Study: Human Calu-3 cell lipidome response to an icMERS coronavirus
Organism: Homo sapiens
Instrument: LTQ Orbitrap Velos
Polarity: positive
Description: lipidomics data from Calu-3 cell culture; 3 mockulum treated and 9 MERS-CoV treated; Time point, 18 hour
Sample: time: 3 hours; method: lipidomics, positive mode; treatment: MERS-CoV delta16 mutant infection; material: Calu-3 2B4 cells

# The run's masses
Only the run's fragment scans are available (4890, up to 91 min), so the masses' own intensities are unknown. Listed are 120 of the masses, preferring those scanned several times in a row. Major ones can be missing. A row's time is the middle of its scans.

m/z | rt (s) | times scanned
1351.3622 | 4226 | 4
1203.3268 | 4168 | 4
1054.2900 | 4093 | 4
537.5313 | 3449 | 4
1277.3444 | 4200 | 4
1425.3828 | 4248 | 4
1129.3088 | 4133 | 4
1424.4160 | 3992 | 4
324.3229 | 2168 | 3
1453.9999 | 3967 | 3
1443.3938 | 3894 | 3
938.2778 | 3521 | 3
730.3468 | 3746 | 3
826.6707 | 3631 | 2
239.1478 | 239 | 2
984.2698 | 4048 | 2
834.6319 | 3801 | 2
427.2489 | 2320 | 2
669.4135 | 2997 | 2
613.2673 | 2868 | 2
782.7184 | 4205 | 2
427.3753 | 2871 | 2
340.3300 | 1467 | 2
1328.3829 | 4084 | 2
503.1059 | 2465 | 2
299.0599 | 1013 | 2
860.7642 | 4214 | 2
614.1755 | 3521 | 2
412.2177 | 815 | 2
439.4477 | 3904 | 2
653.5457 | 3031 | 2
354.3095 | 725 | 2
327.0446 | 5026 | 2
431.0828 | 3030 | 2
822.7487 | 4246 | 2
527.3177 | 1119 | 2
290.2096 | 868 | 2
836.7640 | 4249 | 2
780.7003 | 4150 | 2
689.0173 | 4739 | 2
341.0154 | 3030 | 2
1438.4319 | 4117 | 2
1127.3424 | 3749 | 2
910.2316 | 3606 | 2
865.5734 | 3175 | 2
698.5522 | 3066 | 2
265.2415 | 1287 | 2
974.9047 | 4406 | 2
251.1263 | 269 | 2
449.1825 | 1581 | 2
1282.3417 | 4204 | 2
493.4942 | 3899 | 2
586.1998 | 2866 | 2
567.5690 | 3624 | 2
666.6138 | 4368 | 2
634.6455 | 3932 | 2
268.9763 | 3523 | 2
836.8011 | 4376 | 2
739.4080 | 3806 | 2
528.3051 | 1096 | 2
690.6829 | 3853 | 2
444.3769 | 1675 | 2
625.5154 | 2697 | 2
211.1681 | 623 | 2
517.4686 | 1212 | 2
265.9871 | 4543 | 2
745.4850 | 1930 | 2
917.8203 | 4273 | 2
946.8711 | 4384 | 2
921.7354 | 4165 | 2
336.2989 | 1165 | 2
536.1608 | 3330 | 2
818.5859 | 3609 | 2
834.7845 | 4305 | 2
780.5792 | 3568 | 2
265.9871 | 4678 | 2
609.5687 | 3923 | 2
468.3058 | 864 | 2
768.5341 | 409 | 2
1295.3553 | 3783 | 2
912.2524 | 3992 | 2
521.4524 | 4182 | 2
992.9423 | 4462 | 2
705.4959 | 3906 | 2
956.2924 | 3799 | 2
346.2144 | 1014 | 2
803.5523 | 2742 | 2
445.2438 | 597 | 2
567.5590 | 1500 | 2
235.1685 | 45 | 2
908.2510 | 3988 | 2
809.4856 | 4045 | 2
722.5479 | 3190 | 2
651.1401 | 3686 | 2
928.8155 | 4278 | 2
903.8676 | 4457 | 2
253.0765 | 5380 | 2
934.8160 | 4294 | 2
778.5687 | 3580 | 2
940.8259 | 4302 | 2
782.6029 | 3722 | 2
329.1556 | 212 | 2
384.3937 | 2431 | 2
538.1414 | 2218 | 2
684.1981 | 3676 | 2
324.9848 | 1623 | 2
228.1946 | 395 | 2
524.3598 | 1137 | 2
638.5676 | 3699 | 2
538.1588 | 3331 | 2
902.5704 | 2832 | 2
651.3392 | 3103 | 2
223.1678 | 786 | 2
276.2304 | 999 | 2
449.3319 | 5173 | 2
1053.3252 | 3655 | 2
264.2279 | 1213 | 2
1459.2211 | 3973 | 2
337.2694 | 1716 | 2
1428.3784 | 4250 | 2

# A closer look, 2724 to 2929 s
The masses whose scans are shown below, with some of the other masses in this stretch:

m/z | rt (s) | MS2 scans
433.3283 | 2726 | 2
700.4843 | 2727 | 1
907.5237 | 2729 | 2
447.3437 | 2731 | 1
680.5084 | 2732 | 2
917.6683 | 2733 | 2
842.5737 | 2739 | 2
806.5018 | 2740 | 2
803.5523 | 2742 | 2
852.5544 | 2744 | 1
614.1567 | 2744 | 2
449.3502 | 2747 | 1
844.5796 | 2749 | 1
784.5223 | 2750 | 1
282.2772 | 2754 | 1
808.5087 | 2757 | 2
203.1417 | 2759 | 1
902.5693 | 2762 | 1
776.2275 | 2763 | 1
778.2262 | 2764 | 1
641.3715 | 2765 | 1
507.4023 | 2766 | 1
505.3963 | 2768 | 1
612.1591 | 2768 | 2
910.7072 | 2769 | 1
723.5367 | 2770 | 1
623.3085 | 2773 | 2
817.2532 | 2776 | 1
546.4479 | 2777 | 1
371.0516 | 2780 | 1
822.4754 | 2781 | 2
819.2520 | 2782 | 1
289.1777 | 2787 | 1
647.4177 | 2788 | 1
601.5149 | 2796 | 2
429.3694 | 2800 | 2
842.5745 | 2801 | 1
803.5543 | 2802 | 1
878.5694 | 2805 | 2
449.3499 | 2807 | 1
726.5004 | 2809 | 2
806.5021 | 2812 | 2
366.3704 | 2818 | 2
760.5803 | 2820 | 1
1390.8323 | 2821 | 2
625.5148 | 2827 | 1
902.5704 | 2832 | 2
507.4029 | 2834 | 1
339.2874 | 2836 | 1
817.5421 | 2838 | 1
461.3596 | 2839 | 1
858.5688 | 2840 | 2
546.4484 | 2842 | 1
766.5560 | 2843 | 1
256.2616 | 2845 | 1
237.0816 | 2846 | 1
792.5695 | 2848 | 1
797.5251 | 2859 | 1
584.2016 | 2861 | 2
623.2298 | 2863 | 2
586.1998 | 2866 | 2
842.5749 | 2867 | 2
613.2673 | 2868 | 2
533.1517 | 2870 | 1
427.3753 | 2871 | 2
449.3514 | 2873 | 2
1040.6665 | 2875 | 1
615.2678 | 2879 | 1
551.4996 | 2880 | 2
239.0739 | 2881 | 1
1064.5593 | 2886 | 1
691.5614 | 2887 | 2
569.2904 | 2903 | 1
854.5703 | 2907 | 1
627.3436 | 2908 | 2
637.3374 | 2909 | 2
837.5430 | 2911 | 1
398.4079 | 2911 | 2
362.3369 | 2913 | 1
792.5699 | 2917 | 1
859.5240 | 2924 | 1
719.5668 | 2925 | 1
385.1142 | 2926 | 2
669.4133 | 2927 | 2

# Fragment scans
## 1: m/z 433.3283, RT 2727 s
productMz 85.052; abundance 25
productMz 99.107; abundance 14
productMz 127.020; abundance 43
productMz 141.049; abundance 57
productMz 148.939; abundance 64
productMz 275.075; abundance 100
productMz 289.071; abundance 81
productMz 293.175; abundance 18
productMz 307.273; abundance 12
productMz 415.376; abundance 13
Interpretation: Best ion formula, uncertain: C27H45O4+. A better scan would help confirm this. Much of the strong signal is not assigned to this ion.

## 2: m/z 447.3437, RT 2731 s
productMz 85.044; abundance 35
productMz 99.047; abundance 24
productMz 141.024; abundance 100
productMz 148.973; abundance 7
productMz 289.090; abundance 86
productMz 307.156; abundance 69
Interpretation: Ion formula C28H47O4+; adduct and structure open. A better scan would help confirm this. Much of the strong signal is not assigned to this ion.

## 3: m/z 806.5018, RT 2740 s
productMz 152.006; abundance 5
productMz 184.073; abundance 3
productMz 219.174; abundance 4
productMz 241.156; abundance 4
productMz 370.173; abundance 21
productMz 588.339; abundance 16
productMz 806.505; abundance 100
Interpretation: [M+Na]+ of C48H69N3O6; a weak lead is CC(C)Cc1cc(Cn2c(=O)n(Cc3cc(CC(C)C)c(O)c(C(C)(C)C)c3)c(=O)n(Cc3cc(CC(C)C)c(O)c(C(C)(C)C)c3)c2=O)cc(C(C)(C)C)c1O or something close to it. Likely class: Benzene and substituted derivatives.
Peaks:
152.006 C3H3N3NaO3+
219.174 C15H23O+
241.156 C15H22NaO+
370.173 C18H25N3NaO4+
806.505 C48H69N3NaO6+ precursor

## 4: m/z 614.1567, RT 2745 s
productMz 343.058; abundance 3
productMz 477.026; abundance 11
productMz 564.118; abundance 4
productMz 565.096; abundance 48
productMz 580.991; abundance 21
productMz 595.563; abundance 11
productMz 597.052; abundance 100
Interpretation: Reads as siloxane background ion. A better scan would help confirm this.

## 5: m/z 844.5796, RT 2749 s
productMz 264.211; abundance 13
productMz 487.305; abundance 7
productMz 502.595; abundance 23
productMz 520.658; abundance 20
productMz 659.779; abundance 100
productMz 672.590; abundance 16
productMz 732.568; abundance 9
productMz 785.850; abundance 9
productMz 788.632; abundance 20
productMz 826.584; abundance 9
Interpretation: Best ion formula, uncertain: C49H83NO8P+. A better scan would help confirm this. Much of the strong signal is not assigned to this ion.

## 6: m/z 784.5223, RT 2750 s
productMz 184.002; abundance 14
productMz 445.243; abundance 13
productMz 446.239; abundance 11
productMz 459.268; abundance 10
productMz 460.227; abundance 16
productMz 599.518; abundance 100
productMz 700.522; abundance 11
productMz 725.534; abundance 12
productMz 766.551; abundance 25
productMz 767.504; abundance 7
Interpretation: C48H70N3O6+; most likely C48H69N3O6 as [M+H]+. No structure assigned. This ion alone may not settle the call.
Peaks:
445.243 C25H35NO6+•
446.239 C24H34N2O6+•
599.518 C43H67O+

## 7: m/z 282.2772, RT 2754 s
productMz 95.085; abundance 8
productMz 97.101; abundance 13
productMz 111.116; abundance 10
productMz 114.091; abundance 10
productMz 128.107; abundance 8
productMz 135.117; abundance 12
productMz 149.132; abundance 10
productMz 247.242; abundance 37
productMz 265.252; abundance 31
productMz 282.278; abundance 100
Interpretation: Tentatively the lipid FA 18:1 amide (C18H35NO, [M+H]+).
Peaks:
95.085 C7H11+
97.101 C7H13+
111.116 C8H15+
114.091 C6H12NO+
128.107 C7H14NO+
135.117 C10H15+
149.132 C11H17+
247.242 C18H31+ loss of H2O + NH3
265.252 C18H33O+ loss of NH3
282.278 C18H36NO+ precursor

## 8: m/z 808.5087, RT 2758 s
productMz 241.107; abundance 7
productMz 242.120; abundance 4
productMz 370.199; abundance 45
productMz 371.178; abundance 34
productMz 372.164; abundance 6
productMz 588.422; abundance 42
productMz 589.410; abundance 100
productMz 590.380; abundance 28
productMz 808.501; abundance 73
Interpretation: Best ion formula, uncertain: C48H69N3NaO6+. What was isolated is the M+2 isotope of that ion.

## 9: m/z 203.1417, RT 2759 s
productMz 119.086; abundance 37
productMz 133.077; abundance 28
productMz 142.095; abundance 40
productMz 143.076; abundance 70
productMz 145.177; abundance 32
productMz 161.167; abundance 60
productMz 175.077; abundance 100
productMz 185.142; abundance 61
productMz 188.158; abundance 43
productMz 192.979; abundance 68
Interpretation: Small ions: 119.086 C9H11+.

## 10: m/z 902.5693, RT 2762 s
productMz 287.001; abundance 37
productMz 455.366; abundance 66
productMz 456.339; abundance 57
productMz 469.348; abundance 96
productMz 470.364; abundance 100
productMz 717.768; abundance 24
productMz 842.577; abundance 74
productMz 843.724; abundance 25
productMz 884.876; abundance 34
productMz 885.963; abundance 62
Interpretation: Best ion formula, uncertain: C47H85NO13P+.
Peaks:
470.364 C30H48NO3+

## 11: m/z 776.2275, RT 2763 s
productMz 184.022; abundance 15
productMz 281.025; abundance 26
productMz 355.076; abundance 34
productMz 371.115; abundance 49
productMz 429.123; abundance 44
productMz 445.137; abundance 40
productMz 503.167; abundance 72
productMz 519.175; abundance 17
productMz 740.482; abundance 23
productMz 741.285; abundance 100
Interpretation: Reads as siloxane background ion. A better scan would help confirm this.

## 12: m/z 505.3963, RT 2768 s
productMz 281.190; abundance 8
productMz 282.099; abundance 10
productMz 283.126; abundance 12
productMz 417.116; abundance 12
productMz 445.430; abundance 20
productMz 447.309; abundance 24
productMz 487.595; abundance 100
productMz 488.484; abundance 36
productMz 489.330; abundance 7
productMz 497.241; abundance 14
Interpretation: Reads as siloxane background ion. A better scan would help confirm this.

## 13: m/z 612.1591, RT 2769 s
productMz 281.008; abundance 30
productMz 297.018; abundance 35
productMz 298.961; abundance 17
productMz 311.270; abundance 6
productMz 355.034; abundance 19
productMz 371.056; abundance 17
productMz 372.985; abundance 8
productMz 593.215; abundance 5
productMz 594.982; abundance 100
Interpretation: Reads as siloxane background ion. A better scan would help confirm this.

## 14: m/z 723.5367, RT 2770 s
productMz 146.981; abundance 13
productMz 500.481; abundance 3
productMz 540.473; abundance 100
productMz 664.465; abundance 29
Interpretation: Tentatively the lipid SM 34:2;O2 (C39H77N2O6P, [M+Na]+).
Peaks:
146.981 C2H5NaO4P+
540.473 C34H63NNaO2+
664.465 C36H68NNaO6P+ loss of C3H9N

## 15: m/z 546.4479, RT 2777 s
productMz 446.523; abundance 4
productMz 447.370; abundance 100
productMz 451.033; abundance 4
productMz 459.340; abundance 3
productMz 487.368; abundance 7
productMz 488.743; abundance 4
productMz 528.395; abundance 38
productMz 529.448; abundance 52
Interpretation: Best ion formula, uncertain: C34H60NO4+. A better scan would help confirm this.
Peaks:
447.370 C28H49NO3+•
529.448 C34H59NO3+•

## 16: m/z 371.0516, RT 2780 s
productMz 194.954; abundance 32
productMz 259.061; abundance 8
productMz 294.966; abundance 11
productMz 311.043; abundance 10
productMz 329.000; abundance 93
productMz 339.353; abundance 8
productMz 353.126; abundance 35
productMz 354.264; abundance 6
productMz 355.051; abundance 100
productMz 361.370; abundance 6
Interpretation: Reads as metal adduct ion. A better scan would help confirm this.

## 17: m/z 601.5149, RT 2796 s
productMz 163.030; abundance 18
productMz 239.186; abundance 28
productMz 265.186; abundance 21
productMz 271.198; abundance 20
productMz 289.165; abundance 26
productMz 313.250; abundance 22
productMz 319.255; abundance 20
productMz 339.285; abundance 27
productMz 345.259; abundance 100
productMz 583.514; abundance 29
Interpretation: Ion formula C39H69O4+; adduct and structure open. A better scan would help confirm this.

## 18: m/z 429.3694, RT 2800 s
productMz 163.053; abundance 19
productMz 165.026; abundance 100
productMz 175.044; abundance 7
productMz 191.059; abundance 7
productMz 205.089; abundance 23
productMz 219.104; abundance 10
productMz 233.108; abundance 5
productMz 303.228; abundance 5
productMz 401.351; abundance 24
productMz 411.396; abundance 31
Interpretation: Ion formula C29H49O2+; adduct and structure open. A better scan would help confirm this. Much of the strong signal is not assigned to this ion.

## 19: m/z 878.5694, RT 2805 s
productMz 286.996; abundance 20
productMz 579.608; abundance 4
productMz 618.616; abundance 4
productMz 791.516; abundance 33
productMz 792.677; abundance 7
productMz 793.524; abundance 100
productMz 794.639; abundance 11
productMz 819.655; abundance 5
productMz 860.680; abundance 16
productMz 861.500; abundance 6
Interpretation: Best ion formula, uncertain: C45H85NO13P+. This ion alone may not settle the call.
Peaks:
579.608 C39H79O2+
618.616 C41H80NO2+

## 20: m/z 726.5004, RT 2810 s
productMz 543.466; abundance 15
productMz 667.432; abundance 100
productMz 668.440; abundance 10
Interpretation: C38H74NNaO8P+; most likely C38H74NO8P as [M+Na]+. No structure assigned.
Peaks:
667.432 C35H65NaO8P+ loss of C3H9N

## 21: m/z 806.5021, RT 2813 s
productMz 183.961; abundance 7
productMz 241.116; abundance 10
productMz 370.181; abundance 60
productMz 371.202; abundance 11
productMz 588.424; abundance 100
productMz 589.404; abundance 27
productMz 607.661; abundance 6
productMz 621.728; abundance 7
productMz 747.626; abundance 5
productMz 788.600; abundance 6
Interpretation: C48H69N3NaO6+; most likely C48H69N3O6 as [M+Na]+. No structure assigned. A better scan would help confirm this.
Peaks:
241.116 C9H18N2NaO4+

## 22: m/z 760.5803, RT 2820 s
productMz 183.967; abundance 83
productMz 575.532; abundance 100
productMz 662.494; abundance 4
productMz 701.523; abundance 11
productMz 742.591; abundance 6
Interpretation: Best ion formula, uncertain: C42H83NO8P+. A better scan would help confirm this.

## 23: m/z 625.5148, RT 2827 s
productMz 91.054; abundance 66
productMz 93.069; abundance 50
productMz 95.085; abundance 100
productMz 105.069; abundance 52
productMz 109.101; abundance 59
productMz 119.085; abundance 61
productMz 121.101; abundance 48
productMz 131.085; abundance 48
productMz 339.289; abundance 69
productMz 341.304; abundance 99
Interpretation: Best ion formula, uncertain: C41H69O4+.
Peaks:
91.054 C7H7+
93.069 C7H9+
95.085 C7H11+
105.069 C8H9+
109.101 C8H13+
119.085 C9H11+
121.101 C9H13+
131.085 C10H11+
339.289 C21H39O3+
341.304 C21H41O3+

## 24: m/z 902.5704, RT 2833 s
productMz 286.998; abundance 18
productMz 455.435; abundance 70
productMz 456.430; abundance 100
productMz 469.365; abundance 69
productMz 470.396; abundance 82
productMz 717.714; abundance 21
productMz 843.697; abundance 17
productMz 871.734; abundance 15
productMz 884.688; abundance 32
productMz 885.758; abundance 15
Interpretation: Best ion formula, uncertain: C47H85NO13P+.
Peaks:
470.396 C31H52NO2+

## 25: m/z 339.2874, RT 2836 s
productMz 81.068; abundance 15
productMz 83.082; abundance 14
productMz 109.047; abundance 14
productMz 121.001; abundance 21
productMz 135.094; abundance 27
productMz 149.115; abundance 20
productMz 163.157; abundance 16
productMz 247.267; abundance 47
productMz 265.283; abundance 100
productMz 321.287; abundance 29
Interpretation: Ion formula C21H39O3+; adduct and structure open. A better scan would help confirm this. Much of the strong signal is not assigned to this ion.

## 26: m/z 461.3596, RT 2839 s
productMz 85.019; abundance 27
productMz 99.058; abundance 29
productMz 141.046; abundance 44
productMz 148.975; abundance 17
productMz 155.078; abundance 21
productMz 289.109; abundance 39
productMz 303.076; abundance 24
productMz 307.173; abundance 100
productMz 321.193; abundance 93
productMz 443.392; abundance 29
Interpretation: Best ion formula, uncertain: C29H49O4+. A better scan would help confirm this. Much of the strong signal is not assigned to this ion.

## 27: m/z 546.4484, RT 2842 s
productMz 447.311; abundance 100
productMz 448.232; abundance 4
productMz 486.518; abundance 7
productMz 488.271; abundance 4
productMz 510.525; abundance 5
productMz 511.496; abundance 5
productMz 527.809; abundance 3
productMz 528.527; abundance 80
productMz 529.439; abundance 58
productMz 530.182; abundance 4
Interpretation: Best ion formula, uncertain: C34H60NO4+. A better scan would help confirm this. Much of the strong signal is not assigned to this ion.

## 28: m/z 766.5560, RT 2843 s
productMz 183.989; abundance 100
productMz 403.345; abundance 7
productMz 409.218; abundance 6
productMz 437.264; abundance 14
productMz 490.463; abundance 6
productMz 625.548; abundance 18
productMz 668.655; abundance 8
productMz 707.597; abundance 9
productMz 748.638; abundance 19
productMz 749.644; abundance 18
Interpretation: Best ion formula, uncertain: C40H81NO10P+. A better scan would help confirm this.

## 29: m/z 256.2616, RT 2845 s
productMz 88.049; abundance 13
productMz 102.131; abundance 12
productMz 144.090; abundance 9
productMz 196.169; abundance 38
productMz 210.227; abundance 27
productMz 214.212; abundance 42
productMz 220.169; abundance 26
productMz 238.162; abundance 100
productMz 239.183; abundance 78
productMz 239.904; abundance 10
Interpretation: Best ion formula, uncertain: C16H34NO+. A better scan would help confirm this. Much of the strong signal is not assigned to this ion.

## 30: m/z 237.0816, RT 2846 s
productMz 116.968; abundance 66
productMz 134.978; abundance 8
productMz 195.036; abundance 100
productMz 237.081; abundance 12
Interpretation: Reads as inorganic or metal-containing ion.

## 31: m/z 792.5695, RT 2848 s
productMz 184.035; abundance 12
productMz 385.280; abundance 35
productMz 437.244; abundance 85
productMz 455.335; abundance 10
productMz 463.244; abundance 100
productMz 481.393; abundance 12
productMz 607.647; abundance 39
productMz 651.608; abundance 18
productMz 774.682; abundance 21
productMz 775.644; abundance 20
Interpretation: Best ion formula, uncertain: C42H83NO10P+.

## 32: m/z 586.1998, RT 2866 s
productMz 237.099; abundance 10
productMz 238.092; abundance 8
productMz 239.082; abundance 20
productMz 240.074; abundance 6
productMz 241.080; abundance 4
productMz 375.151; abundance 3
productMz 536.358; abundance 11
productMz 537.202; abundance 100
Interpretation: Formula candidates: C30H37NO7PS+ 0.08.

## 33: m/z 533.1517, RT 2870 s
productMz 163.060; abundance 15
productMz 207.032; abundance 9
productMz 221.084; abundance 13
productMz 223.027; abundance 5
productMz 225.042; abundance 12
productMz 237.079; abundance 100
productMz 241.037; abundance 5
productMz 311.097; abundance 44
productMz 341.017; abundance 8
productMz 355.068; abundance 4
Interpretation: Formula candidates: C20H29N4O11S+ 0.24.

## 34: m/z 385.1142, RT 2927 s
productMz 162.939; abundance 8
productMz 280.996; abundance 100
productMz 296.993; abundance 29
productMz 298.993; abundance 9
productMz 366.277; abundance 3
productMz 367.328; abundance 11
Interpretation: Reads as siloxane background ion. A better scan would help confirm this.

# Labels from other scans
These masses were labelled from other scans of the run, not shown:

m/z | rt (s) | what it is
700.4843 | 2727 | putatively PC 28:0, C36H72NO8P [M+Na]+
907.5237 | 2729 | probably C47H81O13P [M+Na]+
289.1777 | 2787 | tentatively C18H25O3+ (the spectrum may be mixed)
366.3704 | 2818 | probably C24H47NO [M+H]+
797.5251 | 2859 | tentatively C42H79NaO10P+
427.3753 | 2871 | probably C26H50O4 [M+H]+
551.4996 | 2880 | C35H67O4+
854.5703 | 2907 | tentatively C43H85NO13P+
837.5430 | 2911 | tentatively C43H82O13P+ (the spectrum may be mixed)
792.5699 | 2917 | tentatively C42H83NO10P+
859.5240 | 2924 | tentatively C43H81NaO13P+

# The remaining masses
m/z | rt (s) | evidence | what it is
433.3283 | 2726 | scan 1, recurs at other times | tentatively C27H45O4+ (the spectrum may be mixed) (perhaps background, or a peak's tail)
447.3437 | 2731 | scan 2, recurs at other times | probably C28H47O4+ (the spectrum may be mixed) (perhaps background, or a peak's tail)
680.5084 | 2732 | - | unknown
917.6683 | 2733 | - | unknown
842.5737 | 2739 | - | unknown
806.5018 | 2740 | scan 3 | tentatively CC(C)Cc1cc(Cn2c(=O)n(Cc3cc(CC(C)C)c(O)c(C(C)(C)C)c3)c(=O)n(Cc3cc(CC(C)C)c(O)c(C(C)(C)C)c3)c2=O)cc(C(C)(C)C)c1O or an isomer, C48H69N3O6 [M+Na]+, usually a lab contaminant
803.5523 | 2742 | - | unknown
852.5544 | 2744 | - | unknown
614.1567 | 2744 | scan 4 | probably a siloxane background ion
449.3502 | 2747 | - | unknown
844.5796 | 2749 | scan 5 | tentatively C49H83NO8P+ (the spectrum may be mixed)
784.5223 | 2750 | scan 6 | probably C48H69N3O6 [M+H]+
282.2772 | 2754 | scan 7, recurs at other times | tentatively FA 18:1 amide, C18H35NO [M+H]+, usually a lab contaminant (perhaps background, or a peak's tail)
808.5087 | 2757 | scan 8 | perhaps an isotope peak of C48H69N3NaO6+
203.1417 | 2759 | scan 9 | unknown
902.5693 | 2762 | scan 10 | tentatively C47H85NO13P+
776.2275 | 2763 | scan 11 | probably a siloxane background ion
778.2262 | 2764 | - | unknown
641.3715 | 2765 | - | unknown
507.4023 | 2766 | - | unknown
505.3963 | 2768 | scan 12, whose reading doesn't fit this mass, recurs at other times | unknown (perhaps background, or a peak's tail)
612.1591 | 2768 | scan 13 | probably a siloxane background ion
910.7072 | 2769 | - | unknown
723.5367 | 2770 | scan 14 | tentatively SM 34:2;O2, C39H77N2O6P [M+Na]+
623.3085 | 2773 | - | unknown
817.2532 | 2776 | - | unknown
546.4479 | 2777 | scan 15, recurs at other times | tentatively C34H60NO4+ (perhaps background, or a peak's tail)
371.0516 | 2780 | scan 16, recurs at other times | probably a metal adduct ion (perhaps background, or a peak's tail)
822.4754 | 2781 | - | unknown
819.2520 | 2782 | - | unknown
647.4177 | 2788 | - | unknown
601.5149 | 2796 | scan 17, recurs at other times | probably C39H69O4+ (perhaps background, or a peak's tail)
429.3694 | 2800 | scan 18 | probably C29H49O2+ (the spectrum may be mixed)
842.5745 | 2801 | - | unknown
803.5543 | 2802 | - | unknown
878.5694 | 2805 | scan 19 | tentatively C45H85NO13P+
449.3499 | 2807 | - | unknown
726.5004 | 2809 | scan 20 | probably C38H74NO8P [M+Na]+
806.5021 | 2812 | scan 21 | probably C48H69N3O6 [M+Na]+
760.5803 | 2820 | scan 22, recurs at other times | tentatively C42H83NO8P+ (perhaps background, or a peak's tail)
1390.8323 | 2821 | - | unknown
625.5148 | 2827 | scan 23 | tentatively C41H69O4+
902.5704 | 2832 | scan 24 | tentatively C47H85NO13P+
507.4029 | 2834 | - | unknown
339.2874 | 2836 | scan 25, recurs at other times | probably C21H39O3+ (the spectrum may be mixed) (perhaps background, or a peak's tail)
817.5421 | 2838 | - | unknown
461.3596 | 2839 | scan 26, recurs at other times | tentatively C29H49O4+ (the spectrum may be mixed) (perhaps background, or a peak's tail)
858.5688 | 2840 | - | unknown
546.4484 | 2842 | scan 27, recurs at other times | tentatively C34H60NO4+ (the spectrum may be mixed) (perhaps background, or a peak's tail)
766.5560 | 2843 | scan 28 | tentatively C40H81NO10P+
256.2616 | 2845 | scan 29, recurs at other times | tentatively C16H34NO+ (the spectrum may be mixed) (perhaps background, or a peak's tail)
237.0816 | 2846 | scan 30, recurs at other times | probably an inorganic or metal-containing ion (perhaps background, or a peak's tail)
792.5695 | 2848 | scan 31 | tentatively C42H83NO10P+
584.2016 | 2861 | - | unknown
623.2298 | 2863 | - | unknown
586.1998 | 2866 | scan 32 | unknown
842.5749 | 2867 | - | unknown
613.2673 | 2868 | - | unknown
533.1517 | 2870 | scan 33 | unknown
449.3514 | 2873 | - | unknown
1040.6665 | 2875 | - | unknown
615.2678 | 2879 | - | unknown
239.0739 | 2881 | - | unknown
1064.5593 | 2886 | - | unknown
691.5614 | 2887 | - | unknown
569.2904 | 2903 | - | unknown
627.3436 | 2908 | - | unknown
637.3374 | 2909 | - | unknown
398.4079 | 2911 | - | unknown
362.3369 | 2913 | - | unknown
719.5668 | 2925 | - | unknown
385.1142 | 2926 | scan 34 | probably a siloxane background ion
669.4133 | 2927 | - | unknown